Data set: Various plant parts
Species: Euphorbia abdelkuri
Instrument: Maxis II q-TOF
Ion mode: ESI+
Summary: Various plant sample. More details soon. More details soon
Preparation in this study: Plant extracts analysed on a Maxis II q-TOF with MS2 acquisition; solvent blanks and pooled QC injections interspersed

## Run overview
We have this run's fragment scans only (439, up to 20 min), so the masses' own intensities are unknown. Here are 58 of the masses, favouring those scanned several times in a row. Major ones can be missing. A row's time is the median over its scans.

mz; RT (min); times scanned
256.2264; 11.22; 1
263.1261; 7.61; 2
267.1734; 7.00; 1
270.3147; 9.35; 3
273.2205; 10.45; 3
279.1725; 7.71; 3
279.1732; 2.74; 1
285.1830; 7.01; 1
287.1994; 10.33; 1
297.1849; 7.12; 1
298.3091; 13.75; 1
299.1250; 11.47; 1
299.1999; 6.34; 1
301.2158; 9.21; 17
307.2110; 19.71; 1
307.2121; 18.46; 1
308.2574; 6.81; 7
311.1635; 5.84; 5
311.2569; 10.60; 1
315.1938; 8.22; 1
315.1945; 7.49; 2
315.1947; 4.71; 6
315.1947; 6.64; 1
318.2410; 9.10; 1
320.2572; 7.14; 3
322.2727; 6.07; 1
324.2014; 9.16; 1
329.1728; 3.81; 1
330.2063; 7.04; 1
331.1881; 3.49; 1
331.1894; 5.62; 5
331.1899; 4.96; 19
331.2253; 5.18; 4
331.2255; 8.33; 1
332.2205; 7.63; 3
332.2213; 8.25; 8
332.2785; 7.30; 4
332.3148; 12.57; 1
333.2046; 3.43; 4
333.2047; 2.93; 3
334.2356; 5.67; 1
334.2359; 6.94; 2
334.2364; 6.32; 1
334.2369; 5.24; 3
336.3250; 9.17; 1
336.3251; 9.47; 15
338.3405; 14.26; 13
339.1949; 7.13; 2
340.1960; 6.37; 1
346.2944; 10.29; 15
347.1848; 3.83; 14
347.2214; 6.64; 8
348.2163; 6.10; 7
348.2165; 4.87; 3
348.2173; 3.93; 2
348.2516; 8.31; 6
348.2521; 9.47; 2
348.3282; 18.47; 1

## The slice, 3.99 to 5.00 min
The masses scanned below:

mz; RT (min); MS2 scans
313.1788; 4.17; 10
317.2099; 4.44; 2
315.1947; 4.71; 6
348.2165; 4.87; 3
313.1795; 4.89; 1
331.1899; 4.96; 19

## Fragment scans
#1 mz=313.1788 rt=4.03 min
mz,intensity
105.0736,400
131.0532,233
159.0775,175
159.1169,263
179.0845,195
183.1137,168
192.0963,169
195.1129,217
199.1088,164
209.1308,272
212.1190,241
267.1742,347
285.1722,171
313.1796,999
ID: Tentative composition C20H25O3+. Some main peaks are unassigned, so the spectrum may be mixed.

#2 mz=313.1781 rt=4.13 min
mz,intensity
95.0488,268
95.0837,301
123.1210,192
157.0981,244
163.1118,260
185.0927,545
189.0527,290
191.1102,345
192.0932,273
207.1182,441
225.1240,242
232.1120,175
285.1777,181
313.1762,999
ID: Tentative composition C20H25O3+. Some main peaks are unassigned, so the spectrum may be mixed.

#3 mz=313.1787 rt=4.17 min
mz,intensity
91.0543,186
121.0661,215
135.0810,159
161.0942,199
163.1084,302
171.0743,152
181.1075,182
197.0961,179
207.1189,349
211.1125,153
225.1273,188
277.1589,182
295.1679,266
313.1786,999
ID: Tentative composition C20H25O3+.
Assigned peaks:
91.0543 C7H7+
121.0661 C8H9O+
135.0810 C9H11O+
161.0942 C11H13O+
197.0961 C14H13O+
207.1189 C16H15+
211.1125 C15H15O+
225.1273 C16H17O+
277.1589 C20H21O+
295.1679 C20H23O2+
313.1786 C20H25O3+ precursor

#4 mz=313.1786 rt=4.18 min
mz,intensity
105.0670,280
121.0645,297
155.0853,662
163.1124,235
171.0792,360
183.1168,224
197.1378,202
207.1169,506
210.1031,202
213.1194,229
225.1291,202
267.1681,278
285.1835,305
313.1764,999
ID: Composition C20H25O3+; not identified further.
Assigned peaks:
121.0645 C8H9O+
155.0853 C12H11+
163.1124 C11H15O+
171.0792 C12H11O+
183.1168 C14H15+
207.1169 C16H15+
225.1291 C16H17O+
285.1835 C19H25O2+
313.1764 C20H25O3+ precursor

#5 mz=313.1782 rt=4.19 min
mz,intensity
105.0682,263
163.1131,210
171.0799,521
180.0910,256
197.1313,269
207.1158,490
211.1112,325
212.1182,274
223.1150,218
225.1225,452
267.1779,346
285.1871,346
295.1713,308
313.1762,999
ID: Composition C20H25O3+; not identified further.
Assigned peaks:
105.0682 C8H9+
163.1131 C11H15O+
171.0799 C12H11O+
197.1313 C15H17+
207.1158 C16H15+
211.1112 C15H15O+
285.1871 C19H25O2+
295.1713 C20H23O2+
313.1762 C20H25O3+ precursor

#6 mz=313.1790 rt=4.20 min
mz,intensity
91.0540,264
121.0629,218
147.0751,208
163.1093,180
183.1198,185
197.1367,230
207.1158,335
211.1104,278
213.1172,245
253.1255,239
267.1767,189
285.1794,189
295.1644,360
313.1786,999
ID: Tentative composition C20H25O3+.

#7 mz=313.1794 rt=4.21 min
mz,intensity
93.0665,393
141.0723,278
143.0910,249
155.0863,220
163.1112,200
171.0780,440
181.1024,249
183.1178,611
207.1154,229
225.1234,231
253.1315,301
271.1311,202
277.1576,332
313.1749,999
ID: Neutral losses: 2 H2O to 277.1576, C3H6 to 271.1311.

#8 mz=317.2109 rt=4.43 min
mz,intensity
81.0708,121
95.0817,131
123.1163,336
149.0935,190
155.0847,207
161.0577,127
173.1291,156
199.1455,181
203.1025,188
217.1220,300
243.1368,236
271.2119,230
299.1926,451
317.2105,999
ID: Tentative composition C20H29O3+.

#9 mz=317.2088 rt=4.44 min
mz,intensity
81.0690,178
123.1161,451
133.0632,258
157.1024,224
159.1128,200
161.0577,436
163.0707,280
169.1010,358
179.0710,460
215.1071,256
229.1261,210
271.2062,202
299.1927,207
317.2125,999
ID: C20H29O3+; most likely C20H28O3 as [M+H]+. No structure assigned.
Assigned peaks:
81.0690 C6H9+
123.1161 C9H15+
133.0632 C9H9O+
157.1024 C12H13+
161.0577 C10H9O2+
169.1010 C13H13+
179.0710 C10H11O3+
215.1071 C14H15O2+
271.2062 C19H27O+
317.2125 C20H29O3+ precursor

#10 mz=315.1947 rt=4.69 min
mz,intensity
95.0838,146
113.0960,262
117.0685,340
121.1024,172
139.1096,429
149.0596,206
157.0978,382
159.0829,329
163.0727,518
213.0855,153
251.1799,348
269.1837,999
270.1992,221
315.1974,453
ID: Tentative composition C20H27O3+.

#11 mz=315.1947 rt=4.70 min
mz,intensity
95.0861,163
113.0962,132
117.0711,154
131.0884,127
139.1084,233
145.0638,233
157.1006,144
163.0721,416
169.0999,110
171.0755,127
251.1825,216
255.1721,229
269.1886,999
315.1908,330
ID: C20H27O3+; most likely C20H26O3 as [M+H]+. No structure assigned.
Assigned peaks:
95.0861 C7H11+
113.0962 C7H13O+
117.0711 C9H9+
145.0638 C10H9O+
157.1006 C12H13+
169.0999 C13H13+
255.1721 C18H23O+
269.1886 C19H25O+

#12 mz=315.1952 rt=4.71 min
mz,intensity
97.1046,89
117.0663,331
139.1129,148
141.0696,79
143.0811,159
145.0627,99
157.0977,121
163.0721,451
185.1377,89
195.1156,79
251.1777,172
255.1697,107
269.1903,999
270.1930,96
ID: C20H27O3+; most likely C20H26O3 as [M+H]+. No structure assigned.
Assigned peaks:
139.1129 C9H15O+
141.0696 C11H9+
145.0627 C10H9O+
195.1156 C15H15+
251.1777 C19H23+
269.1903 C19H25O+

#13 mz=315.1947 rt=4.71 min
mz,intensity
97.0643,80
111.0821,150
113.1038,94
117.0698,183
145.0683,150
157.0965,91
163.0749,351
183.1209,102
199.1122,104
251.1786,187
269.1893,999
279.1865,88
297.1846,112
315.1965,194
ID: C20H27O3+; most likely C20H26O3 as [M+H]+. No structure assigned.
Assigned peaks:
97.0643 C6H9O+
111.0821 C7H11O+
117.0698 C9H9+
163.0749 C10H11O2+
199.1122 C14H15O+
251.1786 C19H23+
269.1893 C19H25O+
297.1846 C20H25O2+
315.1965 C20H27O3+ precursor

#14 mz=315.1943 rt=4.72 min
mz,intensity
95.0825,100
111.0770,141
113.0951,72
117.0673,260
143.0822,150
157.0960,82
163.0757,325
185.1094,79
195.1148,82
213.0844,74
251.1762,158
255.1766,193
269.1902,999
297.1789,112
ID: C20H27O3+; most likely C20H26O3 as [M+H]+. No structure assigned.
Assigned peaks:
113.0951 C7H13O+
163.0757 C10H11O2+
195.1148 C15H15+
251.1762 C19H23+
255.1766 C18H23O+
269.1902 C19H25O+

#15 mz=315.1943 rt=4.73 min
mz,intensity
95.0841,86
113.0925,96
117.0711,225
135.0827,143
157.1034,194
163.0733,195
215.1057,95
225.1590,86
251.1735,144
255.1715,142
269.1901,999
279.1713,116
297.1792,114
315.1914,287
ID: Composition C20H27O3+; not identified further.
Assigned peaks:
95.0841 C7H11+
117.0711 C9H9+
163.0733 C10H11O2+
215.1057 C14H15O2+
255.1715 C18H23O+
269.1901 C19H25O+
279.1713 C20H23O+
315.1914 C20H27O3+ precursor

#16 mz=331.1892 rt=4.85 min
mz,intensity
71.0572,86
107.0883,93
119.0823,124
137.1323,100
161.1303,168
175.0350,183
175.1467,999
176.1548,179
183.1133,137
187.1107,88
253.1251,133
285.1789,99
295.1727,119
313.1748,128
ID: Composition C20H27O4+; not identified further.
Assigned peaks:
137.1323 C10H17+
161.1303 C12H17+
175.1467 C13H19+
187.1107 C13H15O+

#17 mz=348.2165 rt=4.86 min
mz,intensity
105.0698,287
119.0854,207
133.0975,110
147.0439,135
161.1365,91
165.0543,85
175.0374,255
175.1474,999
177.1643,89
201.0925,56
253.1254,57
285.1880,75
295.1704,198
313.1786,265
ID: C20H30NO4+; most likely C20H26O4 as [M+NH4]+. No structure assigned.
Assigned peaks:
105.0698 C8H9+
119.0854 C9H11+
147.0439 C9H7O2+
165.0543 C9H9O3+
175.0374 C10H7O3+
175.1474 C13H19+
177.1643 C13H21+
201.0925 C13H13O2+
295.1704 C20H23O2+
313.1786 C20H25O3+

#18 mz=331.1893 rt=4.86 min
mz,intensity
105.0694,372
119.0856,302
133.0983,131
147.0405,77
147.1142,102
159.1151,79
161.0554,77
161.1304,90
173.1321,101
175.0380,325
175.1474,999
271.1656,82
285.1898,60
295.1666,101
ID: C20H27O4+; most likely C20H26O4 as [M+H]+. No structure assigned.
Assigned peaks:
105.0694 C8H9+
119.0856 C9H11+
159.1151 C12H15+
161.1304 C12H17+
173.1321 C13H17+
175.0380 C10H7O3+
175.1474 C13H19+
271.1656 C18H23O2+
295.1666 C20H23O2+

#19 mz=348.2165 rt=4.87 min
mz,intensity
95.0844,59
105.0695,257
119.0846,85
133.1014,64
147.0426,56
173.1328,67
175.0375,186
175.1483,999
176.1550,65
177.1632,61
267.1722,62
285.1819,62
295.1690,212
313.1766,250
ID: C20H30NO4+; most likely C20H26O4 as [M+NH4]+. No structure assigned.
Assigned peaks:
95.0844 C7H11+
105.0695 C8H9+
119.0846 C9H11+
133.1014 C10H13+
147.0426 C9H7O2+
173.1328 C13H17+
175.0375 C10H7O3+
175.1483 C13H19+
177.1632 C13H21+
267.1722 C19H23O+
285.1819 C19H25O2+
295.1690 C20H23O2+
313.1766 C20H25O3+

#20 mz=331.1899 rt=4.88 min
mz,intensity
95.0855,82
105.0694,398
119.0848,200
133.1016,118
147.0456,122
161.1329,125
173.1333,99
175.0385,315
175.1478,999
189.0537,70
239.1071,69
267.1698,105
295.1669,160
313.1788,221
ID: C20H27O4+; most likely C20H26O4 as [M+H]+. No structure assigned.
Assigned peaks:
95.0855 C7H11+
105.0694 C8H9+
119.0848 C9H11+
133.1016 C10H13+
147.0456 C9H7O2+
161.1329 C12H17+
173.1333 C13H17+
175.0385 C10H7O3+
175.1478 C13H19+
189.0537 C11H9O3+
295.1669 C20H23O2+
313.1788 C20H25O3+

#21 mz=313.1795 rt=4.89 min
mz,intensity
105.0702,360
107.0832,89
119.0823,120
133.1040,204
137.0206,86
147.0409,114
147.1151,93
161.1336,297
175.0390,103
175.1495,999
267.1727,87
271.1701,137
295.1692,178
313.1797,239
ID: Tentative composition C20H25O3+. This ion alone may not settle the call.
Assigned peaks:
105.0702 C8H9+
147.1151 C11H15+
161.1336 C12H17+
175.0390 C10H7O3+
175.1495 C13H19+
267.1727 C19H23O+
271.1701 C18H23O2+
295.1692 C20H23O2+
313.1797 C20H25O3+ precursor

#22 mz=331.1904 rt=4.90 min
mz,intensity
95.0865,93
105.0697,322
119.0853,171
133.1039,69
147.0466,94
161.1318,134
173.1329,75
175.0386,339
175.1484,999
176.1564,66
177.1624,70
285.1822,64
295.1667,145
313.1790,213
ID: Tentative composition C20H27O4+.
Assigned peaks:
95.0865 C7H11+
105.0697 C8H9+
119.0853 C9H11+
161.1318 C12H17+
173.1329 C13H17+
175.0386 C10H7O3+
175.1484 C13H19+
177.1624 C13H21+
285.1822 C19H25O2+
295.1667 C20H23O2+
313.1790 C20H25O3+

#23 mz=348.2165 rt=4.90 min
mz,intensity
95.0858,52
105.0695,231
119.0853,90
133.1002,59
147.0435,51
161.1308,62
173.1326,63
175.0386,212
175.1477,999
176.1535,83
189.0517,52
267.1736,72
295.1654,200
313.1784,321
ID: C20H30NO4+; most likely C20H26O4 as [M+NH4]+. No structure assigned.
Assigned peaks:
95.0858 C7H11+
105.0695 C8H9+
119.0853 C9H11+
133.1002 C10H13+
147.0435 C9H7O2+
161.1308 C12H17+
173.1326 C13H17+
175.0386 C10H7O3+
175.1477 C13H19+
267.1736 C19H23O+
295.1654 C20H23O2+
313.1784 C20H25O3+

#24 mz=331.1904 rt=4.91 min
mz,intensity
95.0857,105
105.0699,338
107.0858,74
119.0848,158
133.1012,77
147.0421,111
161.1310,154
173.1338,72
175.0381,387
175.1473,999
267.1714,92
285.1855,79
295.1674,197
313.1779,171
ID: Tentative composition C20H27O4+.
Assigned peaks:
95.0857 C7H11+
105.0699 C8H9+
107.0858 C8H11+
119.0848 C9H11+
133.1012 C10H13+
147.0421 C9H7O2+
161.1310 C12H17+
173.1338 C13H17+
175.0381 C10H7O3+
175.1473 C13H19+
267.1714 C19H23O+
285.1855 C19H25O2+
295.1674 C20H23O2+
313.1779 C20H25O3+

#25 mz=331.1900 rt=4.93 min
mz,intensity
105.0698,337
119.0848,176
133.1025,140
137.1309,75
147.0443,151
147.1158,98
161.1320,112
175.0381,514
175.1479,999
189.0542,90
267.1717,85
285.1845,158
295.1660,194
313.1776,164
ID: Tentative composition C20H27O4+.
Assigned peaks:
105.0698 C8H9+
119.0848 C9H11+
133.1025 C10H13+
137.1309 C10H17+
147.0443 C9H7O2+
147.1158 C11H15+
161.1320 C12H17+
175.0381 C10H7O3+
175.1479 C13H19+
189.0542 C11H9O3+
267.1717 C19H23O+
285.1845 C19H25O2+
295.1660 C20H23O2+
313.1776 C20H25O3+

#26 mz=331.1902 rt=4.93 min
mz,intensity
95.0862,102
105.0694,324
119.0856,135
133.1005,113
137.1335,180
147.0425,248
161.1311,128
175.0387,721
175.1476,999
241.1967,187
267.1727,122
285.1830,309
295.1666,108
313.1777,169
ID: Tentative composition C20H27O4+.
Assigned peaks:
95.0862 C7H11+
105.0694 C8H9+
119.0856 C9H11+
133.1005 C10H13+
137.1335 C10H17+
147.0425 C9H7O2+
161.1311 C12H17+
175.0387 C10H7O3+
175.1476 C13H19+
241.1967 C18H25+
267.1727 C19H23O+
285.1830 C19H25O2+
295.1666 C20H23O2+
313.1777 C20H25O3+

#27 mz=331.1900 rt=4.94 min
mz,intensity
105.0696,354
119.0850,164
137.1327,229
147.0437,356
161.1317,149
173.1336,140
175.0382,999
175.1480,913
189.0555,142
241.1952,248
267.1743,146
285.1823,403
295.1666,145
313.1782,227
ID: Composition C20H27O4+; not identified further.
Assigned peaks:
105.0696 C8H9+
119.0850 C9H11+
137.1327 C10H17+
147.0437 C9H7O2+
161.1317 C12H17+
173.1336 C13H17+
175.0382 C10H7O3+
175.1480 C13H19+
189.0555 C11H9O3+
241.1952 C18H25+
267.1743 C19H23O+
285.1823 C19H25O2+
295.1666 C20H23O2+
313.1782 C20H25O3+

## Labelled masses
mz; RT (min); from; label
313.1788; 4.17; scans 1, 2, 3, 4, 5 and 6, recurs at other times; tentatively C20H25O3+ (the spectrum may be mixed) (perhaps background, or a peak's tail)
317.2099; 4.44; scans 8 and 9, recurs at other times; probably C20H28O3 [M+H]+ (perhaps background, or a peak's tail)
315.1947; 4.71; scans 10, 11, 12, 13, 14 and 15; probably C20H26O3 [M+H]+
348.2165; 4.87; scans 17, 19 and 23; probably C20H26O4 [M+NH4]+
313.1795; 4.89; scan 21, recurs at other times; tentatively C20H25O3+ (perhaps background, or a peak's tail)
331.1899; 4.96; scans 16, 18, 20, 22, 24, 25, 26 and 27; probably C20H26O4 [M+H]+